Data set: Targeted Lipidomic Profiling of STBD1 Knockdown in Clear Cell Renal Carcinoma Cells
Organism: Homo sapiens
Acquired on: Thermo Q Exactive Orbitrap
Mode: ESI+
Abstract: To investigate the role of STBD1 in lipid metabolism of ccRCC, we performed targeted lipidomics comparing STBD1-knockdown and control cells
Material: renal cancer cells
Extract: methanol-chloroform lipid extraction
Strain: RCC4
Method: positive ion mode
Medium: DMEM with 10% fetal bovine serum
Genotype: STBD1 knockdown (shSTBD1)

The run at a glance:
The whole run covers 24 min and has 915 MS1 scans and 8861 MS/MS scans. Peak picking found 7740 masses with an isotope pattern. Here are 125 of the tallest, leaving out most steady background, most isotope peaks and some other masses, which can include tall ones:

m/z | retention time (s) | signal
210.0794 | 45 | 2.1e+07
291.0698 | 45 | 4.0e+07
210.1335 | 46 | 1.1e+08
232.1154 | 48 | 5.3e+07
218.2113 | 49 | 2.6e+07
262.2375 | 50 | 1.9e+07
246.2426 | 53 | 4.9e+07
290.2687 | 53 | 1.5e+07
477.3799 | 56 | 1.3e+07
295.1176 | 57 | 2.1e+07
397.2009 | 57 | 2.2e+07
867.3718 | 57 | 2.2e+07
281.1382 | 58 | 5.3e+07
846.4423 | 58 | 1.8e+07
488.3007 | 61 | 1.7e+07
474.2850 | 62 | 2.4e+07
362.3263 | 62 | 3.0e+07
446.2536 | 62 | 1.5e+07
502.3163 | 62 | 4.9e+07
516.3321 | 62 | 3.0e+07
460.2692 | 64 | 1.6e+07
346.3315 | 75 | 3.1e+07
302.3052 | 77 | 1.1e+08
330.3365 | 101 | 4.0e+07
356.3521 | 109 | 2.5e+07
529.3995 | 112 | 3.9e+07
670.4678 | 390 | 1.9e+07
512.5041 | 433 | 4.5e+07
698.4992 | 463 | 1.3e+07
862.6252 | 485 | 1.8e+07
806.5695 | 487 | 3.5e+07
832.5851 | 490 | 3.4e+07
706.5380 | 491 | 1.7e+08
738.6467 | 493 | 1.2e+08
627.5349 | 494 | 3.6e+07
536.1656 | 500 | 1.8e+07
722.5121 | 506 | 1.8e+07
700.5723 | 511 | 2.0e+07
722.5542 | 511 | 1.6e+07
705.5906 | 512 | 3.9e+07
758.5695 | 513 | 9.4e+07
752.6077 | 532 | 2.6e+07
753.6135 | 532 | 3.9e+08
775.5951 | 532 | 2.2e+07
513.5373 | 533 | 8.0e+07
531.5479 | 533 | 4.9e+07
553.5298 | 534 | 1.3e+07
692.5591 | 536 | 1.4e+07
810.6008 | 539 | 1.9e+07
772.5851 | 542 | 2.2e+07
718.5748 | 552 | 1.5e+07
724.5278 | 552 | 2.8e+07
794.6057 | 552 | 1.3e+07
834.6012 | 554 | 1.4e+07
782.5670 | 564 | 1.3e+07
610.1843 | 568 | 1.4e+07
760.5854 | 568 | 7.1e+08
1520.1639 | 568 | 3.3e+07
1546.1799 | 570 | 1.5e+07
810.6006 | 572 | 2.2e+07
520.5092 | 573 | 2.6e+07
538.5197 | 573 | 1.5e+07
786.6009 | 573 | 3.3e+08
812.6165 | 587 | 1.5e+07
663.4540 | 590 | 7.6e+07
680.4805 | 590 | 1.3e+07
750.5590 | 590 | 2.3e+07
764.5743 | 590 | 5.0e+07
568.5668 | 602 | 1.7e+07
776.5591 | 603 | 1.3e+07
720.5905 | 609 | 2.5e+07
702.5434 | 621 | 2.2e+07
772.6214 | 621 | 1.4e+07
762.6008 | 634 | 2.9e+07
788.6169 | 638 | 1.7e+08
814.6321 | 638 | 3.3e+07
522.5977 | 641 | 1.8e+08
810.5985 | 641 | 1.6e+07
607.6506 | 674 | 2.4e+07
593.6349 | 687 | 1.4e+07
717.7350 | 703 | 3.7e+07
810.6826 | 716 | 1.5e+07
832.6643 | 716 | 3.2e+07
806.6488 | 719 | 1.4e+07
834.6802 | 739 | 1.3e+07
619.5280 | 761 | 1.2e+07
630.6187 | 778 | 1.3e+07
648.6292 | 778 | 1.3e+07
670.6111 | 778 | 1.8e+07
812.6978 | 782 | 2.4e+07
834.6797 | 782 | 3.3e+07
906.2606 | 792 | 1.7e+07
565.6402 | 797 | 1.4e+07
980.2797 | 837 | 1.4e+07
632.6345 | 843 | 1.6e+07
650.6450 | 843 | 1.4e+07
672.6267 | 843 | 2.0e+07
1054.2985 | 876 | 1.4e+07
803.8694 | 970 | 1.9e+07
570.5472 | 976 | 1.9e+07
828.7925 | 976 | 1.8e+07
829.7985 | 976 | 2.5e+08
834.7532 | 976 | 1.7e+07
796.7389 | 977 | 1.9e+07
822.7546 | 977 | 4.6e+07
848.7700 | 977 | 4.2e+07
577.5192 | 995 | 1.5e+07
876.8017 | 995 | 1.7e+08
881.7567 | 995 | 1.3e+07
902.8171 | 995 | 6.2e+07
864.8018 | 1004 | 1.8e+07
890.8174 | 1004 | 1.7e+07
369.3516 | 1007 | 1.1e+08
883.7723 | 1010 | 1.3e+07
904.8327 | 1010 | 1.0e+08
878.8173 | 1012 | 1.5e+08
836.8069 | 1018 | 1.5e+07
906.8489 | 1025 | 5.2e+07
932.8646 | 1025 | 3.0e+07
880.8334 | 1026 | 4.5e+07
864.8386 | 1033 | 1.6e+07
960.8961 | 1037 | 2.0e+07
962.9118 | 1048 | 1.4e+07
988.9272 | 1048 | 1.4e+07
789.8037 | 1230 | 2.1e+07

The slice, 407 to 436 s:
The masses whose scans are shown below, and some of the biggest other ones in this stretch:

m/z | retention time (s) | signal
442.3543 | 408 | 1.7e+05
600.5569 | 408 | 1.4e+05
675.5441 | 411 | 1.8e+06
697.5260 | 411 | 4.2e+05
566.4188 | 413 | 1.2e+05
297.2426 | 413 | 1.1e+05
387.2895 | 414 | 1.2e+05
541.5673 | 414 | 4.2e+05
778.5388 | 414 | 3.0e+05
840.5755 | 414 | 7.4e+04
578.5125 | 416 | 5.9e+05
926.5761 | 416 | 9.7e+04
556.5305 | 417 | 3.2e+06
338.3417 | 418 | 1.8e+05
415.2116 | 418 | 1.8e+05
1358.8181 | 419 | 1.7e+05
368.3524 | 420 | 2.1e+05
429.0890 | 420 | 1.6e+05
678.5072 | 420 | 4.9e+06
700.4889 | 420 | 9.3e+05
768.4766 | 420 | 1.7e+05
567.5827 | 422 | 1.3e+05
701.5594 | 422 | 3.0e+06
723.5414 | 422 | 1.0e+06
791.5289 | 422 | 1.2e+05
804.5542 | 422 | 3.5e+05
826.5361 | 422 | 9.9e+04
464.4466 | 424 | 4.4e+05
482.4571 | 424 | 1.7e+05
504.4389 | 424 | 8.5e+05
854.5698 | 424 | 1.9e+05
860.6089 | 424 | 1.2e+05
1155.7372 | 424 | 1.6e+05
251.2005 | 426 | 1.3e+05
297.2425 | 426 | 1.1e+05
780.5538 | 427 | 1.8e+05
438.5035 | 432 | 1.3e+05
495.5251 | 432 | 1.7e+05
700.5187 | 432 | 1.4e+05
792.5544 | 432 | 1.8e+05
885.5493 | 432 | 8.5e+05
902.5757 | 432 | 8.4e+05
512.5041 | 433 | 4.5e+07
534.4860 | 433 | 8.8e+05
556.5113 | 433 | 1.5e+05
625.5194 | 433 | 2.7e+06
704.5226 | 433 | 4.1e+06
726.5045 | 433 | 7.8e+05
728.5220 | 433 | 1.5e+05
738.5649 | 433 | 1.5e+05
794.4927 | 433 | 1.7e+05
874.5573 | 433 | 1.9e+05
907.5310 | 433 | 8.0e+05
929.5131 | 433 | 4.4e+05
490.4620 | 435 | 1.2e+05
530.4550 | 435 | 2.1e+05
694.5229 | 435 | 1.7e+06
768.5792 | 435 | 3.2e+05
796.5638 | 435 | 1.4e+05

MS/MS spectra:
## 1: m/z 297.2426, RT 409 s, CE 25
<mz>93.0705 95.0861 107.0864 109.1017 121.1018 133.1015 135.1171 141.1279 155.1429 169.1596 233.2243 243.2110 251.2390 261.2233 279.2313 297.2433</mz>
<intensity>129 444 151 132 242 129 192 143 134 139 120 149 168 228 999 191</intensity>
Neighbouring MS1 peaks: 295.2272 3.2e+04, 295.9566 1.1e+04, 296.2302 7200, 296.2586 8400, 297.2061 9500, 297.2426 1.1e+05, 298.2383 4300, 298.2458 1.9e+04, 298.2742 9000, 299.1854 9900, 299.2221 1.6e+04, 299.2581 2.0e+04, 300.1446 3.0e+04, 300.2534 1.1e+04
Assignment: Precursor loses 2 H2O to 261.2233, CH2O2 to 251.2390, 3 H2O to 243.2110. The ion is C18H33O3+.

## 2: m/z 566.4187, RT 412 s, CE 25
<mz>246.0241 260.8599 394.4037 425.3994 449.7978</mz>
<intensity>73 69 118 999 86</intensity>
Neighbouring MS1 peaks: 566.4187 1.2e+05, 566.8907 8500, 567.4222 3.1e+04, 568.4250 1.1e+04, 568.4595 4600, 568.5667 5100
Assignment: [M+H]+ of LPE 24:0, C29H60NO7P (rule-based lipid annotation). Branching and the place of the chain on the backbone are not determined.

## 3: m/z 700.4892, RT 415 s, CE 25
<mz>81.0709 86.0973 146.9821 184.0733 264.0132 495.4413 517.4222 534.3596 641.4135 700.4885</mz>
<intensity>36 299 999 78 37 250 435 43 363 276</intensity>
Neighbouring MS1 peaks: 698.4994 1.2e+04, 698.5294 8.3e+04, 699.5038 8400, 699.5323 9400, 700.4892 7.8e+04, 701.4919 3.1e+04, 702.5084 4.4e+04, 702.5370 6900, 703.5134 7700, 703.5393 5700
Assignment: PC 28:0, C36H72NO8P, [M+Na]+ (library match). Compound class: phosphatidylcholine.

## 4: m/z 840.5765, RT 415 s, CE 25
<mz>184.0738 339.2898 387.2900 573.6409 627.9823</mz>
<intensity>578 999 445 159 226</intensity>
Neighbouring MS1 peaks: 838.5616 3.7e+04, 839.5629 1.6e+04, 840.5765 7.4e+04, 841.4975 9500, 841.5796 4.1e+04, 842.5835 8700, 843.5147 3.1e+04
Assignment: Tentative composition C46H83NO10P+.

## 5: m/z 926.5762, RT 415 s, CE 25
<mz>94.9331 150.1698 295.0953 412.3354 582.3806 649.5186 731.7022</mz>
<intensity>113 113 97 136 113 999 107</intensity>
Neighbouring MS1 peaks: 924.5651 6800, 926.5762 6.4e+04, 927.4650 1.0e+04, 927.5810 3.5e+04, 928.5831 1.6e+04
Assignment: Lipid: PI 40:7 (C49H81O13P, [M+NH4]+).

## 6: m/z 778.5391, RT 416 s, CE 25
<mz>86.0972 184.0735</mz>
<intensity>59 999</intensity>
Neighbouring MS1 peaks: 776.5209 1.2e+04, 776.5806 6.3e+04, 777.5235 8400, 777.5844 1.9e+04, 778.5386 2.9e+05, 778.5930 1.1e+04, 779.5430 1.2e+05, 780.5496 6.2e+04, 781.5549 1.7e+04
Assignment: C44H77NO8P+; most likely C44H76NO8P as [M+H]+. No structure assigned. Likely class: Glycerophospholipids.

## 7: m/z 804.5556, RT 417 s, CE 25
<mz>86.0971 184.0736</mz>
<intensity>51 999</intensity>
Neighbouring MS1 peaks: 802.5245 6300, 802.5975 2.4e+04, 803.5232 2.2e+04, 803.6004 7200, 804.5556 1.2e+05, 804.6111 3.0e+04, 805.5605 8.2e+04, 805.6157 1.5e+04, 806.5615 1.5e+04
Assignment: C46H79NO8P+; most likely C46H78NO8P as [M+H]+. No structure assigned. Likely class: Glycerophospholipids.

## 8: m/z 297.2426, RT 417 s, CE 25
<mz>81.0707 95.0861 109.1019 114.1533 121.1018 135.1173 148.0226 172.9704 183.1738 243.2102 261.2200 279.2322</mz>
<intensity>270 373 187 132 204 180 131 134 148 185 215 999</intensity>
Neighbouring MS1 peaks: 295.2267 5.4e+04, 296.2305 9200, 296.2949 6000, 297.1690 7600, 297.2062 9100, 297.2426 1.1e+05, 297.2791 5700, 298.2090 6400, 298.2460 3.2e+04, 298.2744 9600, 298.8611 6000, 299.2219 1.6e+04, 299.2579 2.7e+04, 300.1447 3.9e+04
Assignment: Precursor loses H2O to 279.2322. The ion is C18H33O3+.

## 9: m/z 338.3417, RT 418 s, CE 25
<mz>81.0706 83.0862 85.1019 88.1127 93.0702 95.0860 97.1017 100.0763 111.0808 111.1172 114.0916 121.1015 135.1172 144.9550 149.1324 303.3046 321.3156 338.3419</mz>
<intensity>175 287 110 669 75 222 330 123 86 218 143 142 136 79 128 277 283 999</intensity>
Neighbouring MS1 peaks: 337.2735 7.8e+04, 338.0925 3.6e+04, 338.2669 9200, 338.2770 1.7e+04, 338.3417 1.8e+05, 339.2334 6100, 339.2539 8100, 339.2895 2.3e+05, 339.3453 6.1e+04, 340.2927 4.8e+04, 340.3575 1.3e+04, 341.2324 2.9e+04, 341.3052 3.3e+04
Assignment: Precursor loses NH3 to 321.3156. C22H44NO+; most likely C22H43NO as [M+H]+. No structure assigned. Likely class: Fatty Acyls.

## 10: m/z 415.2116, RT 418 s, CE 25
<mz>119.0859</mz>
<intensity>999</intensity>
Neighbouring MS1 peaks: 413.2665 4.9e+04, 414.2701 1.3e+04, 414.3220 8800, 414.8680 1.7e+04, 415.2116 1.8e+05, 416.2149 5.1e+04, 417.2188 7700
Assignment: The ion is C24H31O6+.

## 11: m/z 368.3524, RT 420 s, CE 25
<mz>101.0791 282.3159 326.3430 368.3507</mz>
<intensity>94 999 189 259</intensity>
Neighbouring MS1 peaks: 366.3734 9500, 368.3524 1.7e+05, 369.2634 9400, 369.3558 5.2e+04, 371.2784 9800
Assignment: Precursor loses C2H2O to 326.3430. Tentative composition C23H46NO2+.

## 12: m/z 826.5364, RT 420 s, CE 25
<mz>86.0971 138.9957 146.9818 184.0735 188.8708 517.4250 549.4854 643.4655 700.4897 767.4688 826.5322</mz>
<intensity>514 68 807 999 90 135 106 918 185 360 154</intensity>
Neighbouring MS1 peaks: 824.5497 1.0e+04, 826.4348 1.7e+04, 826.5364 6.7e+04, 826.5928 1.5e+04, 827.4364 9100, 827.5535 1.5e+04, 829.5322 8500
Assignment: Appears at about the same time as scan 7, and the two masses fit one molecule, C46H78NO8P, as [M+H]+ there and [M+Na]+ here. The ion is then C46H78NNaO8P+.

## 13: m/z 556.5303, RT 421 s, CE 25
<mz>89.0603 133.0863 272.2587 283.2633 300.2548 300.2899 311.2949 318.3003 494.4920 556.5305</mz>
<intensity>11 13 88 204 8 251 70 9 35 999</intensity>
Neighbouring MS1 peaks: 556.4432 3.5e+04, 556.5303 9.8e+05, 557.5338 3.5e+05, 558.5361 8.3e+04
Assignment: Tentative composition C34H70NO4+.

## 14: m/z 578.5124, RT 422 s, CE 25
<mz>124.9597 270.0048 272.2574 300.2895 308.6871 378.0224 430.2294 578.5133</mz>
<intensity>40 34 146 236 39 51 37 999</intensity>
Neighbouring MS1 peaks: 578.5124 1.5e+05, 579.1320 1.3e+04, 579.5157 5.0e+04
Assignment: Tentative composition C34H69NNaO4+. This ion alone may not settle the call.

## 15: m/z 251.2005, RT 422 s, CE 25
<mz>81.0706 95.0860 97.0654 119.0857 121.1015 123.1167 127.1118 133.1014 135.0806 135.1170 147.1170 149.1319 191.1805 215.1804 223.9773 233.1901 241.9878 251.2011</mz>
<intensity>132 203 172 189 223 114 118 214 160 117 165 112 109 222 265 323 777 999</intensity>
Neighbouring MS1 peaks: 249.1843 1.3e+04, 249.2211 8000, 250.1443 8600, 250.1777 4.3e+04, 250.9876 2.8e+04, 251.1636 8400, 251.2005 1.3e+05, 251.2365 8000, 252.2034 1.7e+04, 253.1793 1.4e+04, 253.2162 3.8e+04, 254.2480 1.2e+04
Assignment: Precursor loses H2O to 233.1901, 2 H2O to 215.1804, C2H4O2 to 191.1805. The ion is C16H27O2+.

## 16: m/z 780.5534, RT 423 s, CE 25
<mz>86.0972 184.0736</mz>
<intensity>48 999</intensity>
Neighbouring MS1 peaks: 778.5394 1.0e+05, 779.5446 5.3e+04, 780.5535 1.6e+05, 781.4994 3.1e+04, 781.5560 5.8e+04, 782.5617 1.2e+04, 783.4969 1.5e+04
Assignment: phosphatidylcholine; PC 36:5; C44H78NO8P; [M+H]+.

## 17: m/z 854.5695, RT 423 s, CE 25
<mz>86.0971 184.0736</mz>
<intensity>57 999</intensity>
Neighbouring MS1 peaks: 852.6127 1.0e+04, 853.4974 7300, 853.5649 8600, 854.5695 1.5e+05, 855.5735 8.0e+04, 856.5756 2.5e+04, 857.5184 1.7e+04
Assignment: Lipid PC 42:10 (C50H80NO8P, [M+H]+); chains and positions are not fixed.

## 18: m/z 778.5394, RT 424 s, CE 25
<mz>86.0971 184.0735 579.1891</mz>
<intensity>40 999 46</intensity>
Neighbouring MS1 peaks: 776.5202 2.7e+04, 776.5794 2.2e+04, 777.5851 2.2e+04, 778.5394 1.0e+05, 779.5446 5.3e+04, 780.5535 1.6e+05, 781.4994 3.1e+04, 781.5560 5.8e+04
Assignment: Assigned ions: 184.0735 C5H15NO4P+, 86.0971 C5H12N+. phosphatidylcholine; PC 36:6; C44H76NO8P; [M+H]+.

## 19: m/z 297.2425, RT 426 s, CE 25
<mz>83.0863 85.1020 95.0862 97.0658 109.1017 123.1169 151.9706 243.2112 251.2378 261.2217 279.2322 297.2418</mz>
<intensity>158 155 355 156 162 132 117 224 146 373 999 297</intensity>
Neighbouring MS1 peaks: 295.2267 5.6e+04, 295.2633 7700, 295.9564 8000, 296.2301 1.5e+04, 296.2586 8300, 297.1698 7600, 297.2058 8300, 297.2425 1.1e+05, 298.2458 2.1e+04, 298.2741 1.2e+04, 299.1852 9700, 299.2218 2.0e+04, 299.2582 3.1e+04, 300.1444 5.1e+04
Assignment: Precursor loses H2O to 279.2322, 2 H2O to 261.2217, CH2O2 to 251.2378, 3 H2O to 243.2112. The ion is C18H33O3+.

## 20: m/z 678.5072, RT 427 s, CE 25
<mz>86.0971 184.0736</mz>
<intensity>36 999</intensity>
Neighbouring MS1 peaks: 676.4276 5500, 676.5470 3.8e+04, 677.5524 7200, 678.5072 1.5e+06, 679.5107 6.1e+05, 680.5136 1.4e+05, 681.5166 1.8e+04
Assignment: This mass peaks at the same time as that of scan 3, and together they fit one molecule, C36H72NO8P, as [M+Na]+ there and [M+H]+ here. That would make the ion C36H73NO8P+.

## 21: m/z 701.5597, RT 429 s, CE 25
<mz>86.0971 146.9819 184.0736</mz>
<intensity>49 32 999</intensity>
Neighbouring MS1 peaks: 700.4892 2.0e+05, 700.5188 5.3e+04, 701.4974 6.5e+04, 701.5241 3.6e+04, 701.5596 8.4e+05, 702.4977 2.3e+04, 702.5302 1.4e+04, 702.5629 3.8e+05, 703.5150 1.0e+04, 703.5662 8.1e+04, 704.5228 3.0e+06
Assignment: C39H78N2O6P+; most likely C39H77N2O6P as [M+H]+. No structure assigned. Likely class: Sphingolipids.

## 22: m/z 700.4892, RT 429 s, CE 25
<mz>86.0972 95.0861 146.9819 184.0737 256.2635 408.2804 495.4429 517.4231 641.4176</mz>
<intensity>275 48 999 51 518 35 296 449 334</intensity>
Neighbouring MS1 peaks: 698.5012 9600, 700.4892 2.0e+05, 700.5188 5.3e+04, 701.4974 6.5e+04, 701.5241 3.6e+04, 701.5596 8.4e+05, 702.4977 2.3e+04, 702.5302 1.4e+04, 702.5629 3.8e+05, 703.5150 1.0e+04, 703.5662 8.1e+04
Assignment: Lipid PC 28:0 (C36H72NO8P, [M+Na]+); chains and positions are not fixed.

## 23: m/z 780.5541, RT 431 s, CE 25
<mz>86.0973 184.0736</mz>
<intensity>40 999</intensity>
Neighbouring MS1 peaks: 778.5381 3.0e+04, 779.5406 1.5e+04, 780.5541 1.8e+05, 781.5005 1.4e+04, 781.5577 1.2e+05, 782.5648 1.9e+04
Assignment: C44H79NO8P+; most likely C44H78NO8P as [M+H]+. No structure assigned. Likely class: Glycerophospholipids.

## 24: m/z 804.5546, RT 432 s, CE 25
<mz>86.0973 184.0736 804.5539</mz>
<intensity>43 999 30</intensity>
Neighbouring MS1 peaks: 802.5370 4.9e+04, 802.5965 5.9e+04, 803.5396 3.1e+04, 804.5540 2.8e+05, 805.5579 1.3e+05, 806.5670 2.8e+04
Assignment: C46H79NO8P+; most likely C46H78NO8P as [M+H]+. No structure assigned. Likely class: Glycerophospholipids.

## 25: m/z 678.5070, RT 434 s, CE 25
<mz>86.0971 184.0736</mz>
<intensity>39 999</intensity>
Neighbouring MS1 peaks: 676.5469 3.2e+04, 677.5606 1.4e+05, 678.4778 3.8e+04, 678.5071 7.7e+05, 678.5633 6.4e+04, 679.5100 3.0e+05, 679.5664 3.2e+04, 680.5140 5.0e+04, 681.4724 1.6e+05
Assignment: This mass peaks at the same time as that of scan 3, and the two masses fit one molecule, C36H72NO8P, as [M+Na]+ there and [M+H]+ here. The ion is then C36H73NO8P+.

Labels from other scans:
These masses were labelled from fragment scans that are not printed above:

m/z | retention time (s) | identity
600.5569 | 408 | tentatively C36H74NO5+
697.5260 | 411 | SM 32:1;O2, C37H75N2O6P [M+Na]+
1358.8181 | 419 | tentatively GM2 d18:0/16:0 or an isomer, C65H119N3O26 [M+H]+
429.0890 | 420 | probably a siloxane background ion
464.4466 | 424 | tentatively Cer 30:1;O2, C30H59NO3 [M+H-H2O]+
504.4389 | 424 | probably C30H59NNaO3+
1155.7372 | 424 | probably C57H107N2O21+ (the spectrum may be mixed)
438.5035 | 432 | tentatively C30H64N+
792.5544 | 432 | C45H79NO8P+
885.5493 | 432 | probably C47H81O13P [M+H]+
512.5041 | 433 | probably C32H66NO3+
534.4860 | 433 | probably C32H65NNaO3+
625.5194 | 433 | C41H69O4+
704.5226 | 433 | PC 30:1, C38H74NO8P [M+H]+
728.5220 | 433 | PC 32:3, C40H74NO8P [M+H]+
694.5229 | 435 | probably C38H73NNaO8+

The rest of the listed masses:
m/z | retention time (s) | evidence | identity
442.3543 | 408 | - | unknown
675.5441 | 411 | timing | probably [M+H]+ of the molecule that gives 697.5260 (SM 32:1;O2)
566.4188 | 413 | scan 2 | LPE 24:0, C29H60NO7P [M+H]+
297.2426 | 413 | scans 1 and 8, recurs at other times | C18H33O3+ (perhaps background, or a peak's tail)
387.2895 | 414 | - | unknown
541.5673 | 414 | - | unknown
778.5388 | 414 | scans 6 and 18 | PC 36:6, C44H76NO8P [M+H]+
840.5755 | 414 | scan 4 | tentatively C46H83NO10P+
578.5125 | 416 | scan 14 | tentatively C34H69NNaO4+
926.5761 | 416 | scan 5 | PI 40:7, C49H81O13P [M+NH4]+
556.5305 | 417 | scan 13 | tentatively C34H70NO4+
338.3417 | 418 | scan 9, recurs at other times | probably C22H43NO [M+H]+ (perhaps background, or a peak's tail)
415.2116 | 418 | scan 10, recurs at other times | C24H31O6+ (perhaps background, or a peak's tail)
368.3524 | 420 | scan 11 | tentatively C23H46NO2+
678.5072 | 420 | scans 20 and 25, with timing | probably [M+H]+ of the molecule that gives 700.4889 (putatively PC 28:0)
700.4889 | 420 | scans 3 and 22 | putatively PC 28:0, C36H72NO8P [M+Na]+
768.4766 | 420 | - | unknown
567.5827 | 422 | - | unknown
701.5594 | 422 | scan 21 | probably C39H77N2O6P [M+H]+
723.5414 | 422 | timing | probably [M+Na]+ of the molecule that gives 701.5594 (C39H77N2O6P)
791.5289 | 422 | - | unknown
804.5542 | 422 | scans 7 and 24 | probably C46H78NO8P [M+H]+
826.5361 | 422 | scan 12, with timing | probably [M+Na]+ of the molecule that gives 804.5542 (C46H78NO8P)
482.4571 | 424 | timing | probably [M+H]+ of the molecule that gives 464.4466 (tentatively Cer 30:1;O2)
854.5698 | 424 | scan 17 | PC 42:10, C50H80NO8P [M+H]+
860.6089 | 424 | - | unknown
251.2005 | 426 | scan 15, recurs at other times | C16H27O2+ (perhaps background, or a peak's tail)
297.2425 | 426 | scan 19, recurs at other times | C18H33O3+ (perhaps background, or a peak's tail)
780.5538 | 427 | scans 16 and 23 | PC 36:5, C44H78NO8P [M+H]+
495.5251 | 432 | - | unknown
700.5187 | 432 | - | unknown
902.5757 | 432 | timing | probably [M+NH4]+ of the molecule that gives 885.5493 (C47H81O13P)
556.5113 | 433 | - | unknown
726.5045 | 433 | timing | probably [M+Na]+ of the molecule that gives 704.5226 (PC 30:1)
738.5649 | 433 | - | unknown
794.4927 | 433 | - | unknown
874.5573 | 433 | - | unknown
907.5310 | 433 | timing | probably [M+Na]+ of the molecule that gives 885.5493 (C47H81O13P)
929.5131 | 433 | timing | probably [M+2Na-H]+ of the molecule that gives 885.5493 (C47H81O13P)
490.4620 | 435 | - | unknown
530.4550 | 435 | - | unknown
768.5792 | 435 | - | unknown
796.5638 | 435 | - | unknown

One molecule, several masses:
- At 411 s, 2 masses probably come from one molecule, SM 32:1;O2 (C37H75N2O6P): 697.5260 [M+Na]+ and 675.5441 [M+H]+.
- At 420 s, 2 masses probably come from one molecule, putatively PC 28:0 (C36H72NO8P): 700.4889 [M+Na]+ and 678.5072 [M+H]+.
- At 422 s, 2 masses probably come from one molecule, C39H77N2O6P: 701.5594 [M+H]+ and 723.5414 [M+Na]+.
- At 422 s, 2 masses probably come from one molecule, C46H78NO8P: 804.5542 [M+H]+ and 826.5361 [M+Na]+.
- At 424 s, 2 masses probably come from one molecule, tentatively Cer 30:1;O2 (C30H59NO3): 464.4466 [M+H-H2O]+ and 482.4571 [M+H]+.
- At 432 s, 4 masses probably come from one molecule, C47H81O13P: 885.5493 [M+H]+, 907.5310 [M+Na]+, 902.5757 [M+NH4]+ and 929.5131 [M+2Na-H]+.
- At 433 s, 2 masses probably come from one molecule, PC 30:1 (C38H74NO8P): 704.5226 [M+H]+ and 726.5045 [M+Na]+.